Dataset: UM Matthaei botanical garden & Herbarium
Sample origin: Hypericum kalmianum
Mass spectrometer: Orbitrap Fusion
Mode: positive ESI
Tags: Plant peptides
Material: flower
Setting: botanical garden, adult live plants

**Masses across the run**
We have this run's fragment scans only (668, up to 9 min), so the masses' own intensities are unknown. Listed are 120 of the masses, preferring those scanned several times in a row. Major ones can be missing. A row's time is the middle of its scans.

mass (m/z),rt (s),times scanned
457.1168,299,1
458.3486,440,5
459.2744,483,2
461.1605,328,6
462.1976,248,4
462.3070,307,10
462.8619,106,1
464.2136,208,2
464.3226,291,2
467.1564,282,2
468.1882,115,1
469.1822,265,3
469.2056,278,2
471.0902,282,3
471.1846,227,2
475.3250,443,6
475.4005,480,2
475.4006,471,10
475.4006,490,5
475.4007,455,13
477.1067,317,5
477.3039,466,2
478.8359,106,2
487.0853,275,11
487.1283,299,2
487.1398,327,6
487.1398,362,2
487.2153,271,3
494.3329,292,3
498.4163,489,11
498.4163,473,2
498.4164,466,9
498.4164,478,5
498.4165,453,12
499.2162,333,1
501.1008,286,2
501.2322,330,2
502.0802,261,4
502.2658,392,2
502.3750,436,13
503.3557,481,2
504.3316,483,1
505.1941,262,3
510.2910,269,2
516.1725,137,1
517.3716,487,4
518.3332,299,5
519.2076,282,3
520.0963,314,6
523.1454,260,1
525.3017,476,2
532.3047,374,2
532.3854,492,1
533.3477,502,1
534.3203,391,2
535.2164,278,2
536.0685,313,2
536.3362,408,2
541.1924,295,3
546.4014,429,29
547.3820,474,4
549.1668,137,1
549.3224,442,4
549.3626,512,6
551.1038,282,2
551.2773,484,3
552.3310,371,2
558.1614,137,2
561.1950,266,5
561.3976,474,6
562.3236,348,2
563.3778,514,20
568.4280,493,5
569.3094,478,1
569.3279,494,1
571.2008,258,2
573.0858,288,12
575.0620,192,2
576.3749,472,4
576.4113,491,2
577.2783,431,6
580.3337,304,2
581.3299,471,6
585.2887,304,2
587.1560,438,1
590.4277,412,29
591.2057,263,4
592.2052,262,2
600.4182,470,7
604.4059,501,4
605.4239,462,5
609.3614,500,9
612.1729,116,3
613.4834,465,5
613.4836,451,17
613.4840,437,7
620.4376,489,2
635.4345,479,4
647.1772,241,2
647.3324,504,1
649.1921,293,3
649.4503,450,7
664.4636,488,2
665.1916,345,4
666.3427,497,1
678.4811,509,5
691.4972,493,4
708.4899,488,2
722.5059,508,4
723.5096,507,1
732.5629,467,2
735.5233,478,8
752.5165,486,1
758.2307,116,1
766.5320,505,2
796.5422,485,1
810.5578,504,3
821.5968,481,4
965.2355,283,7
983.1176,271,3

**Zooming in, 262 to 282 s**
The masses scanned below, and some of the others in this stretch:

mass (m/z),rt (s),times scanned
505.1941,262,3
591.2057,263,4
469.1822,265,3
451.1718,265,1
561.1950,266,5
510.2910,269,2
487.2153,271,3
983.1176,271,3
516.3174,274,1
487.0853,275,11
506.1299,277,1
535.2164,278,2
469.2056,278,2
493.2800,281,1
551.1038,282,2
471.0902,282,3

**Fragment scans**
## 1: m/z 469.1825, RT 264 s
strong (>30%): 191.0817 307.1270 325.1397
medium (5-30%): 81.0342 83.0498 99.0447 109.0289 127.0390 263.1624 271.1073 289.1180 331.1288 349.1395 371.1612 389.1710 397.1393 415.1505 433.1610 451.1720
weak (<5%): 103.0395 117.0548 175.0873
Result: Tentative composition C21H29N2O10+. Estimated probability 0.85.
Peak formulas, by exact mass:
81.0342 = C5H5O+
83.0498 = C5H7O+
99.0447 = C5H7O2+
109.0289 = C6H5O2+
127.0390 = C6H7O3+
191.0817 = C10H11N2O2+
271.1073 = C15H15N2O3+ (loss of C6H14O7)
289.1180 = C15H17N2O4+ (loss of C6H12O6)
325.1397 = C15H21N2O6+ (loss of C6H8O4)
331.1288 = C17H19N2O5+ (loss of C4H10O5)
349.1395 = C17H21N2O6+ (loss of C4H8O4)
371.1612 = C20H23N2O5+
389.1710 = C20H25N2O6+ (loss of CH4O4)
397.1393 = C21H21N2O6+
415.1505 = C21H23N2O7+ (loss of 3 H2O)
433.1610 = C21H25N2O8+ (loss of 2 H2O)
451.1720 = C21H27N2O9+ (loss of H2O)

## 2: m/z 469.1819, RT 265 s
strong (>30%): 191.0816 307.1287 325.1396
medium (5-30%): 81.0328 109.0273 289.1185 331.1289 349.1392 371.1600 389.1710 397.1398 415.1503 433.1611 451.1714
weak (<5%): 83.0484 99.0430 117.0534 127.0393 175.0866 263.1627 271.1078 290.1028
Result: Tentative composition C21H29N2O10+. Estimated probability 0.85.
Peak formulas, by exact mass:
81.0328 = C5H5O+
83.0484 = C5H7O+
191.0816 = C10H11N2O2+
271.1078 = C15H15N2O3+ (loss of C6H14O7)
289.1185 = C15H17N2O4+ (loss of C6H12O6)
307.1287 = C15H19N2O5+ (loss of C6H10O5)
325.1396 = C15H21N2O6+ (loss of C6H8O4)
331.1289 = C17H19N2O5+ (loss of C4H10O5)
349.1392 = C17H21N2O6+ (loss of C4H8O4)
371.1600 = C20H23N2O5+
389.1710 = C20H25N2O6+ (loss of CH4O4)
397.1398 = C21H21N2O6+
415.1503 = C21H23N2O7+ (loss of 3 H2O)
433.1611 = C21H25N2O8+ (loss of 2 H2O)
451.1714 = C21H27N2O9+ (loss of H2O)

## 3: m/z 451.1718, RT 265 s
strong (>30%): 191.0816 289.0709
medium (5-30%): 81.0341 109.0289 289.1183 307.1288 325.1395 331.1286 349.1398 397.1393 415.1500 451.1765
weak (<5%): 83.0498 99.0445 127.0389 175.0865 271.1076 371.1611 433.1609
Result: Tentative composition C21H27N2O9+. This ion alone may not settle the call. Estimated probability 0.82.
Peak formulas, by exact mass:
81.0341 = C5H5O+
109.0289 = C6H5O2+
191.0816 = C10H11N2O2+
271.1076 = C15H15N2O3+ (loss of C6H12O6)
289.0709 = C15H13O6+ (loss of C6H14N2O3)
289.1183 = C15H17N2O4+ (loss of C6H10O5)
307.1288 = C15H19N2O5+ (loss of C6H8O4)
325.1395 = C15H21N2O6+ (loss of C6H6O3)
331.1286 = C17H19N2O5+ (loss of C4H8O4)
349.1398 = C17H21N2O6+ (loss of C4H6O3)
397.1393 = C21H21N2O6+ (loss of 3 H2O)
415.1500 = C21H23N2O7+ (loss of 2 H2O)
433.1609 = C21H25N2O8+ (loss of H2O)
451.1765 = C21H27N2O9+ precursor

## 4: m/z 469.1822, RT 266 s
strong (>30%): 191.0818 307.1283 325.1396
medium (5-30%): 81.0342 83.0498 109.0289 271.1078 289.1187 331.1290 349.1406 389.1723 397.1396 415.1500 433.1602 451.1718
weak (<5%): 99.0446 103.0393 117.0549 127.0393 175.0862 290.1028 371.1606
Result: Tentative composition C21H29N2O10+. Estimated probability 0.85.
Peak formulas, by exact mass:
81.0342 = C5H5O+
83.0498 = C5H7O+
99.0446 = C5H7O2+
109.0289 = C6H5O2+
191.0818 = C10H11N2O2+
271.1078 = C15H15N2O3+ (loss of C6H14O7)
289.1187 = C15H17N2O4+ (loss of C6H12O6)
290.1028 = C15H16NO5+ (loss of C6H13NO5)
307.1283 = C15H19N2O5+ (loss of C6H10O5)
325.1396 = C15H21N2O6+ (loss of C6H8O4)
331.1290 = C17H19N2O5+ (loss of C4H10O5)
349.1406 = C17H21N2O6+ (loss of C4H8O4)
371.1606 = C20H23N2O5+
389.1723 = C20H25N2O6+ (loss of CH4O4)
397.1396 = C21H21N2O6+
415.1500 = C21H23N2O7+ (loss of 3 H2O)
433.1602 = C21H25N2O8+ (loss of 2 H2O)
451.1718 = C21H27N2O9+ (loss of H2O)

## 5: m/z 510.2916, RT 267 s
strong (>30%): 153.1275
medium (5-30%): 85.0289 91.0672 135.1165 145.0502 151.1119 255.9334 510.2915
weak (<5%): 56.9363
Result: Tentative composition C23H44NO11+. Estimated probability 0.62.
Peak formulas, by exact mass:
85.0289 = C4H5O2+
135.1165 = C10H15+
145.0502 = C6H9O4+
151.1119 = C10H15O+
153.1275 = C10H17O+
510.2915 = C23H44NO11+ precursor

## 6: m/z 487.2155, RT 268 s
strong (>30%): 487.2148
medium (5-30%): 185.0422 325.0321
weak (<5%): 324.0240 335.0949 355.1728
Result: Tentative composition C23H35O11+. A better scan would help confirm this.

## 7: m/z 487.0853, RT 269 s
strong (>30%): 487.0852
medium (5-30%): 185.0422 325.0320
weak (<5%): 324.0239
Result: [M+Na]+ of C21H20O12; a weak lead is Hyperoside, O=c1c(OC2OC(CO)C(O)C(O)C2O)c(-c2ccc(O)c(O)c2)oc2cc(O)cc(O)c12 or something close to it. Estimated probability 0.65. Likely class: Flavonoids.
Peak formulas, by exact mass:
185.0422 = C6H10NaO5+
324.0239 = C15H9NaO7+•
325.0320 = C15H10NaO7+ (loss of C6H10O5)
487.0852 = C21H20NaO12+ precursor

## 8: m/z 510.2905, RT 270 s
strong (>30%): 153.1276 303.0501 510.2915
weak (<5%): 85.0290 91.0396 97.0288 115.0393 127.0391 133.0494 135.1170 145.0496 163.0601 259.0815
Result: Composition C23H44NO11+; not identified further. A better scan would help confirm this.

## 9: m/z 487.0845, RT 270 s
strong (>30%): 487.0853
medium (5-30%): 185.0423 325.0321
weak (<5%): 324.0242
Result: [M+Na]+ of C21H20O12; a weak lead is Hyperoside, O=c1c(OC2OC(CO)C(O)C(O)C2O)c(-c2ccc(O)c(O)c2)oc2cc(O)cc(O)c12 or something close to it. Estimated probability 0.65. Likely class: Flavonoids.
Peak formulas, by exact mass:
185.0423 = C6H10NaO5+
324.0242 = C15H9NaO7+•
325.0321 = C15H10NaO7+ (loss of C6H10O5)
487.0853 = C21H20NaO12+ precursor

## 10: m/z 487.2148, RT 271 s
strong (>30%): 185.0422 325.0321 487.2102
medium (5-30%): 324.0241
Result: Tentative composition C23H35O11+. A better scan would help confirm this.

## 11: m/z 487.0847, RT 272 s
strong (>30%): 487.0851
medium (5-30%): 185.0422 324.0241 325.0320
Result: [M+Na]+ of C21H20O12; a weak lead is Hyperoside, O=c1c(OC2OC(CO)C(O)C(O)C2O)c(-c2ccc(O)c(O)c2)oc2cc(O)cc(O)c12 or something close to it. Estimated probability 0.65. Likely class: Flavonoids.
Peak formulas, by exact mass:
185.0422 = C6H10NaO5+
324.0241 = C15H9NaO7+•
325.0320 = C15H10NaO7+ (loss of C6H10O5)
487.0851 = C21H20NaO12+ precursor

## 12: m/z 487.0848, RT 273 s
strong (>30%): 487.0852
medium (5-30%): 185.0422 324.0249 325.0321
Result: [M+Na]+ of C21H20O12; a weak lead is Hyperoside, O=c1c(OC2OC(CO)C(O)C(O)C2O)c(-c2ccc(O)c(O)c2)oc2cc(O)cc(O)c12 or something close to it. Estimated probability 0.65. Likely class: Flavonoids.
Peak formulas, by exact mass:
185.0422 = C6H10NaO5+
324.0249 = C15H9NaO7+•
325.0321 = C15H10NaO7+ (loss of C6H10O5)
487.0852 = C21H20NaO12+ precursor

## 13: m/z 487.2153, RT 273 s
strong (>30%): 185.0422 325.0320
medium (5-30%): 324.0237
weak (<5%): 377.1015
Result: Tentative composition C23H35O11+. A better scan would help confirm this.

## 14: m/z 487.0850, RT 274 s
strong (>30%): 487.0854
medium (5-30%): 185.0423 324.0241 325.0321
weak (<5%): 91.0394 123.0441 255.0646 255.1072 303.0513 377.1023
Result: [M+Na]+ of C21H20O12; a weak lead is Hyperoside, O=c1c(OC2OC(CO)C(O)C(O)C2O)c(-c2ccc(O)c(O)c2)oc2cc(O)cc(O)c12 or something close to it. Estimated probability 0.65. Likely class: Flavonoids.
Peak formulas, by exact mass:
123.0441 = C7H7O2+
185.0423 = C6H10NaO5+
324.0241 = C15H9NaO7+•
325.0321 = C15H10NaO7+ (loss of C6H10O5)
487.0854 = C21H20NaO12+ precursor

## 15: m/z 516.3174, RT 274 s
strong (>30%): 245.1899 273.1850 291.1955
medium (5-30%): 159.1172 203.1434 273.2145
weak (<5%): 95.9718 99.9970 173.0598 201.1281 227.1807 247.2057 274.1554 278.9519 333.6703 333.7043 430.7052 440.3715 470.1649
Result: Tentative composition C27H42N5O5+. This ion alone may not settle the call. Estimated probability 0.54.
Peak formulas, by exact mass:
159.1172 = C12H15+
201.1281 = C14H17O+
203.1434 = C14H19O+
245.1899 = C17H25O+
273.1850 = C18H25O2+
291.1955 = C18H27O3+

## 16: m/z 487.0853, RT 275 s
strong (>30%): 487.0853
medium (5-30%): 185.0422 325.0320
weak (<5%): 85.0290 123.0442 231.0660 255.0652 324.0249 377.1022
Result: [M+Na]+ of C21H20O12; a weak lead is Hyperoside, O=c1c(OC2OC(CO)C(O)C(O)C2O)c(-c2ccc(O)c(O)c2)oc2cc(O)cc(O)c12 or something close to it. Estimated probability 0.65. Likely class: Flavonoids.
Peak formulas, by exact mass:
123.0442 = C7H7O2+
185.0422 = C6H10NaO5+
324.0249 = C15H9NaO7+•
325.0320 = C15H10NaO7+ (loss of C6H10O5)
487.0853 = C21H20NaO12+ precursor

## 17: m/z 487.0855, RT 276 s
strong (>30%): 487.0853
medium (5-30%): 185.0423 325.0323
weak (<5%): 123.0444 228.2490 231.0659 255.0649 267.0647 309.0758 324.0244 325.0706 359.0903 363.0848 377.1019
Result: [M+Na]+ of C21H20O12; a weak lead is Hyperoside, O=c1c(OC2OC(CO)C(O)C(O)C2O)c(-c2ccc(O)c(O)c2)oc2cc(O)cc(O)c12 or something close to it. Estimated probability 0.64. Likely class: Flavonoids.
Peak formulas, by exact mass:
123.0444 = C7H7O2+
185.0423 = C6H10NaO5+
231.0659 = C13H11O4+
267.0647 = C16H11O4+
324.0244 = C15H9NaO7+•
325.0323 = C15H10NaO7+ (loss of C6H10O5)
325.0706 = C18H13O6+ (loss of C3H7NaO6)
487.0853 = C21H20NaO12+ precursor

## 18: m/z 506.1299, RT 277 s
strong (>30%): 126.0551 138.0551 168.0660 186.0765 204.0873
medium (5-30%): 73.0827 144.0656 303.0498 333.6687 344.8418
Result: [M+H]+ of C23H23NO12; best candidate, uncertain: CC(=O)NC1C(Oc2c(-c3ccc(O)c(O)c3)oc3cc(O)cc(O)c3c2=O)OC(CO)C(O)C1O. Estimated probability 0.53. Likely class: Flavonoids.
Peak formulas, by exact mass:
126.0551 = C6H8NO2+
138.0551 = C7H8NO2+
144.0656 = C6H10NO3+
168.0660 = C8H10NO3+
186.0765 = C8H12NO4+
204.0873 = C8H14NO5+
303.0498 = C15H11O7+
Structure candidates for C23H23NO12 [M+H]+, most likely first:
CC(=O)NC1C(Oc2c(-c3ccc(O)c(O)c3)oc3cc(O)cc(O)c3c2=O)OC(CO)C(O)C1O: 53%
something else: 47%

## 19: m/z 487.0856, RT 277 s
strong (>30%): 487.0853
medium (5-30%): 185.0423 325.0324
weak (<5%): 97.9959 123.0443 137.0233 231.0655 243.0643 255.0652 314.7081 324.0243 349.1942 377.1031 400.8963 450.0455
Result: [M+Na]+ of C21H20O12; a weak lead is Hyperoside, O=c1c(OC2OC(CO)C(O)C(O)C2O)c(-c2ccc(O)c(O)c2)oc2cc(O)cc(O)c12 or something close to it. Estimated probability 0.63. Likely class: Flavonoids.
Peak formulas, by exact mass:
123.0443 = C7H7O2+
185.0423 = C6H10NaO5+
231.0655 = C13H11O4+
255.0652 = C15H11O4+
324.0243 = C15H9NaO7+•
325.0324 = C15H10NaO7+ (loss of C6H10O5)
487.0853 = C21H20NaO12+ precursor

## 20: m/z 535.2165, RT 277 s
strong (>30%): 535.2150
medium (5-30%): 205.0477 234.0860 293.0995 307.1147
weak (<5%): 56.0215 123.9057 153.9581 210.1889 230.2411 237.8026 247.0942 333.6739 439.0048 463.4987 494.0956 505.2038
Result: [M+Na]+ of C25H36O11; best candidate, uncertain: COc1cc(C(O)C(CO)Oc2c(OC)cc(CCCO)cc2OC)cc(OC)c1OC(CO)CO. Estimated probability 0.69.
Peak formulas, by exact mass:
205.0477 = C9H10NaO4+
234.0860 = C11H15NaO4+•
247.0942 = C12H16NaO4+
293.0995 = C13H18NaO6+
307.1147 = C14H20NaO6+
505.2038 = C24H34NaO10+ (loss of CH2O)
535.2150 = C25H36NaO11+ precursor
Structure candidates for C25H36O11 [M+Na]+, most likely first:
COc1cc(C(O)C(CO)Oc2c(OC)cc(CCCO)cc2OC)cc(OC)c1OC(CO)CO: 69%
something else: 31%

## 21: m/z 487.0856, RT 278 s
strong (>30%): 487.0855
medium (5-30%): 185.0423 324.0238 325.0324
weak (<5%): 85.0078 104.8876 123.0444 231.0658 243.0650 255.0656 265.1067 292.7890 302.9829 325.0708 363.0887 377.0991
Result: [M+Na]+ of C21H20O12; a weak lead is Hyperoside, O=c1c(OC2OC(CO)C(O)C(O)C2O)c(-c2ccc(O)c(O)c2)oc2cc(O)cc(O)c12 or something close to it. Estimated probability 0.63. Likely class: Flavonoids.
Peak formulas, by exact mass:
123.0444 = C7H7O2+
185.0423 = C6H10NaO5+
231.0658 = C13H11O4+
243.0650 = C14H11O4+
255.0656 = C15H11O4+
265.1067 = C14H17O5+
324.0238 = C15H9NaO7+•
325.0324 = C15H10NaO7+ (loss of C6H10O5)
325.0708 = C18H13O6+ (loss of C3H7NaO6)
487.0855 = C21H20NaO12+ precursor

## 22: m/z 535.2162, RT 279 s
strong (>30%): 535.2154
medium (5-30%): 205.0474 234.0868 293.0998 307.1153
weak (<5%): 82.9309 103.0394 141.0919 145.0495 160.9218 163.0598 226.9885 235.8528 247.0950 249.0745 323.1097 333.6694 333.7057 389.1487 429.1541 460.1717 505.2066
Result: Likely COc1cc(C(O)C(CO)Oc2c(OC)cc(CCCO)cc2OC)cc(OC)c1OC(CO)CO (C25H36O11, [M+Na]+). Estimated probability 0.70.
Peak formulas, by exact mass:
103.0394 = C4H7O3+
141.0919 = C8H13O2+
145.0495 = C6H9O4+
163.0598 = C6H11O5+
205.0474 = C9H10NaO4+
234.0868 = C11H15NaO4+•
247.0950 = C12H16NaO4+
249.0745 = C11H14NaO5+
293.0998 = C13H18NaO6+
307.1153 = C14H20NaO6+
323.1097 = C14H20NaO7+
505.2066 = C24H34NaO10+ (loss of CH2O)
535.2154 = C25H36NaO11+ precursor
Structure candidates for C25H36O11 [M+Na]+, most likely first:
COc1cc(C(O)C(CO)Oc2c(OC)cc(CCCO)cc2OC)cc(OC)c1OC(CO)CO: 70%
something else: 30%

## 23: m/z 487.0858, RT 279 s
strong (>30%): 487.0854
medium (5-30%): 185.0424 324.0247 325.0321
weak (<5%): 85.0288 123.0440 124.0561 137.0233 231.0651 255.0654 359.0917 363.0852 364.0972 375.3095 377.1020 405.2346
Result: [M+Na]+ of C21H20O12; a weak lead is Hyperoside, O=c1c(OC2OC(CO)C(O)C(O)C2O)c(-c2ccc(O)c(O)c2)oc2cc(O)cc(O)c12 or something close to it. Estimated probability 0.62. Likely class: Flavonoids.
Peak formulas, by exact mass:
85.0288 = C4H5O2+
123.0440 = C7H7O2+
137.0233 = C7H5O3+
185.0424 = C6H10NaO5+
231.0651 = C13H11O4+
255.0654 = C15H11O4+
324.0247 = C15H9NaO7+•
325.0321 = C15H10NaO7+ (loss of C6H10O5)
363.0852 = C19H16NaO6+ (loss of C2H4O6)
487.0854 = C21H20NaO12+ precursor

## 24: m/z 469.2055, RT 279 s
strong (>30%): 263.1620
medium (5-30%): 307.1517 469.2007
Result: C21H34NaO10+; most likely C21H34O10 as [M+Na]+. No structure assigned. A better scan would help confirm this. Estimated probability 0.90.
Peak formulas, by exact mass:
263.1620 = C14H24NaO3+
307.1517 = C15H24NaO5+ (loss of C6H10O5)
469.2007 = C21H34NaO10+ precursor

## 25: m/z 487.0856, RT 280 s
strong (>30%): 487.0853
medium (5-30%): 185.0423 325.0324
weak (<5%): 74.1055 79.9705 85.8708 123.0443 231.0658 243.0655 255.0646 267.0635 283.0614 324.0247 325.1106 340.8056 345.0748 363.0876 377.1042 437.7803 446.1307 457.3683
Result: [M+Na]+ of C21H20O12; a weak lead is Hyperoside, O=c1c(OC2OC(CO)C(O)C(O)C2O)c(-c2ccc(O)c(O)c2)oc2cc(O)cc(O)c12 or something close to it. Estimated probability 0.61. Likely class: Flavonoids.
Peak formulas, by exact mass:
123.0443 = C7H7O2+
185.0423 = C6H10NaO5+
231.0658 = C13H11O4+
243.0655 = C14H11O4+
255.0646 = C15H11O4+
267.0635 = C14H12NaO4+
283.0614 = C16H11O5+
324.0247 = C15H9NaO7+•
325.0324 = C15H10NaO7+ (loss of C6H10O5)
345.0748 = C19H14NaO5+ (loss of C2H6O7)
487.0853 = C21H20NaO12+ precursor

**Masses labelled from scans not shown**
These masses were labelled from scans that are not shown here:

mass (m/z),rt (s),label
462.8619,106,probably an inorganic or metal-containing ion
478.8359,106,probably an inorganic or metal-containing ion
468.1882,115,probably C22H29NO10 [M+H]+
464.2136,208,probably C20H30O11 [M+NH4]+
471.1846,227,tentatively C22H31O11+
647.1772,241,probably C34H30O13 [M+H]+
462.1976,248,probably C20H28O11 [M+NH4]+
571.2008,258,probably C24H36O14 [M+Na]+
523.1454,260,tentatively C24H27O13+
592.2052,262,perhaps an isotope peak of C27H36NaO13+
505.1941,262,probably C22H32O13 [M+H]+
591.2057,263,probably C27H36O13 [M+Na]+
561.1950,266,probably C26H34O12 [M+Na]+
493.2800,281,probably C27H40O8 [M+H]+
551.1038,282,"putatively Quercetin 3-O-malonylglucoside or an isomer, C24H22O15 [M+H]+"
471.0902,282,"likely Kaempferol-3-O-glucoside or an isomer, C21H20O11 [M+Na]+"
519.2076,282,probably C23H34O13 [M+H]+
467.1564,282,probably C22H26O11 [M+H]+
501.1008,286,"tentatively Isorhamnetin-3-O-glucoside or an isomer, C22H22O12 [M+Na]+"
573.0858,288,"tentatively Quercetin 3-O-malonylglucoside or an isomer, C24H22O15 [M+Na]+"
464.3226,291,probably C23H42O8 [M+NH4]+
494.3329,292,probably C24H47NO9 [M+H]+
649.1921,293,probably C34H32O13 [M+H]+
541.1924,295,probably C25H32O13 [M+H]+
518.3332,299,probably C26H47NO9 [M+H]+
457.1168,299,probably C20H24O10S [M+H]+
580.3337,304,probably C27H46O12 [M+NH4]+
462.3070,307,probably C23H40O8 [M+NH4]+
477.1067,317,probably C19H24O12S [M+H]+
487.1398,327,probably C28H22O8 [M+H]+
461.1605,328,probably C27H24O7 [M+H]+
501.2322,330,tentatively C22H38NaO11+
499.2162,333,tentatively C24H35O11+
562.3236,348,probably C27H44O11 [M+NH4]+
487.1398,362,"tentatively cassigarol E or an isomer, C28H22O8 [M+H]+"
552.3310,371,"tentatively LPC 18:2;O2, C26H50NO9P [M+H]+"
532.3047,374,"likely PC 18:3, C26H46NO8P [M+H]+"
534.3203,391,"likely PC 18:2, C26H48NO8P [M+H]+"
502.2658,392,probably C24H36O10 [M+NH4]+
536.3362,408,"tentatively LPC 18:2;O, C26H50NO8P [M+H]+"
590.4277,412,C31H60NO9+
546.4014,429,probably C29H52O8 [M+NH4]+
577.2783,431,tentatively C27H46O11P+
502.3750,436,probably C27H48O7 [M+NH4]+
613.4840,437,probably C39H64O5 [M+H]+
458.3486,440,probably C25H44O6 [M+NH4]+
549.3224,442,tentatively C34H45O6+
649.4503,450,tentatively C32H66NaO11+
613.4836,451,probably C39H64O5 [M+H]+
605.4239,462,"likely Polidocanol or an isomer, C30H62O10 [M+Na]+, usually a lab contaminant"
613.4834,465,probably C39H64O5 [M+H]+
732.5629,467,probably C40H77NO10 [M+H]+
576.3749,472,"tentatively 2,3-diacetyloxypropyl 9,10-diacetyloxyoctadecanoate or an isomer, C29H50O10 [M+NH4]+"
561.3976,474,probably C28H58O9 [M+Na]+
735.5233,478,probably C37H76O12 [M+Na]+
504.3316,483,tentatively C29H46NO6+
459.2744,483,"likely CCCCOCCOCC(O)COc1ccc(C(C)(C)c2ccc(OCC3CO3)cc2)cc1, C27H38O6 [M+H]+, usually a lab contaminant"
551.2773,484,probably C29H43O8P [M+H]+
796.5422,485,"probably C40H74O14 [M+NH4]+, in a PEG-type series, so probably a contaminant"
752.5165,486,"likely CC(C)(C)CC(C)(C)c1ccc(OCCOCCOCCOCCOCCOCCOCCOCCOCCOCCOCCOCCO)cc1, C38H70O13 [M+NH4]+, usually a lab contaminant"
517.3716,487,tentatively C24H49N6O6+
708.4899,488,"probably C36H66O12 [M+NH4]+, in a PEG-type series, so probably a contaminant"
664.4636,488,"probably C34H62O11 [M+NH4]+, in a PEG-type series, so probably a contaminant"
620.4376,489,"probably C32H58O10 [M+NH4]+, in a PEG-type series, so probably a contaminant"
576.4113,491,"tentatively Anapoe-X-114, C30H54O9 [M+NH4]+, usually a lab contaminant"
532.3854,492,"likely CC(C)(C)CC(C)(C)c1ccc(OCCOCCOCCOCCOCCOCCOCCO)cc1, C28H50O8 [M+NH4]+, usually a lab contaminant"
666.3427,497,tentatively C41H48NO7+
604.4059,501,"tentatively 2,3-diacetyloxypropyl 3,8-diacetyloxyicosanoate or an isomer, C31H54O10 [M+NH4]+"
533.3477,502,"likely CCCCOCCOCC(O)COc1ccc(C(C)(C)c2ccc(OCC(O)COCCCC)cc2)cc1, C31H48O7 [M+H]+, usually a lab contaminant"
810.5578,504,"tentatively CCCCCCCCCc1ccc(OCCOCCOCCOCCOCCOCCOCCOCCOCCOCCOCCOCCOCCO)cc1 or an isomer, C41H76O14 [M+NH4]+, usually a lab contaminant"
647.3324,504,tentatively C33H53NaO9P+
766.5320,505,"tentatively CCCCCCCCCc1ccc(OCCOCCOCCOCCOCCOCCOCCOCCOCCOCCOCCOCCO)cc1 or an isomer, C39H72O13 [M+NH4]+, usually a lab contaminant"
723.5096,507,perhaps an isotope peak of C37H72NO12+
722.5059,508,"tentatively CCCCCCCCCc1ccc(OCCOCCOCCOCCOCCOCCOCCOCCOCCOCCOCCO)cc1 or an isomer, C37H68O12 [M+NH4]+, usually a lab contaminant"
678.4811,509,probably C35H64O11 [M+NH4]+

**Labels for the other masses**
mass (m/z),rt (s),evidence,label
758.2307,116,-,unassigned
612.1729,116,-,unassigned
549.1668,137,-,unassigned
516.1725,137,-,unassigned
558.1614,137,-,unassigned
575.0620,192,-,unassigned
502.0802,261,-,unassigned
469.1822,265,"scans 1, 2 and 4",tentatively C21H29N2O10+
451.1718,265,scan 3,tentatively C21H27N2O9+
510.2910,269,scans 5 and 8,tentatively C23H44NO11+
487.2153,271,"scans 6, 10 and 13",tentatively C23H35O11+
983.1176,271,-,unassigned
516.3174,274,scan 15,tentatively C27H42N5O5+
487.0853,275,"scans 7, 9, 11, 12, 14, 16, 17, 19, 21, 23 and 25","tentatively Hyperoside or an isomer, C21H20O12 [M+Na]+"
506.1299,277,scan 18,"tentatively CC(=O)NC1C(Oc2c(-c3ccc(O)c(O)c3)oc3cc(O)cc(O)c3c2=O)OC(CO)C(O)C1O, C23H23NO12 [M+H]+"
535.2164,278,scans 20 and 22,"likely COc1cc(C(O)C(CO)Oc2c(OC)cc(CCCO)cc2OC)cc(OC)c1OC(CO)CO, C25H36O11 [M+Na]+"
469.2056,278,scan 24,probably C21H34O10 [M+Na]+
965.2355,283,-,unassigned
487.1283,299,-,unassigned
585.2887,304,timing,probably [M+Na]+ of the molecule that gives 580.3337 (C27H46O12)
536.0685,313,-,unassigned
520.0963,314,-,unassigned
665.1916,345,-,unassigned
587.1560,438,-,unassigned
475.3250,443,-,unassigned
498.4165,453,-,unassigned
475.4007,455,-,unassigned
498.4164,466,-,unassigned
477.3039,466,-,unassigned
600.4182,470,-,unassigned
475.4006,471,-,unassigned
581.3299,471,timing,probably [M+Na]+ of the molecule that gives 576.3749 (C29H50O10)
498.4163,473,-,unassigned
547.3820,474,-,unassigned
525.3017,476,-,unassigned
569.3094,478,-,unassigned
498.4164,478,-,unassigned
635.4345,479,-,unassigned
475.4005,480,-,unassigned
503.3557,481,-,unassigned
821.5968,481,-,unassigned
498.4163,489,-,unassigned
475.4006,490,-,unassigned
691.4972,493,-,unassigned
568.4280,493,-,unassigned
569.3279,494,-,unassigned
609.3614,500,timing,probably [M+Na]+ of the molecule that gives 604.4059 (C31H54O10)
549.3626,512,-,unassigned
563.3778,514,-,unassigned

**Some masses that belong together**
- At 304 s, 2 masses probably come from one molecule, C27H46O12: 580.3337 [M+NH4]+ and 585.2887 [M+Na]+.
- At 472 s, 2 masses probably come from one molecule, tentatively 2,3-diacetyloxypropyl 9,10-diacetyloxyoctadecanoate or an isomer (C29H50O10): 576.3749 [M+NH4]+ and 581.3299 [M+Na]+.
- At 501 s, 2 masses probably come from one molecule, tentatively 2,3-diacetyloxypropyl 3,8-diacetyloxyicosanoate or an isomer (C31H54O10): 604.4059 [M+NH4]+ and 609.3614 [M+Na]+.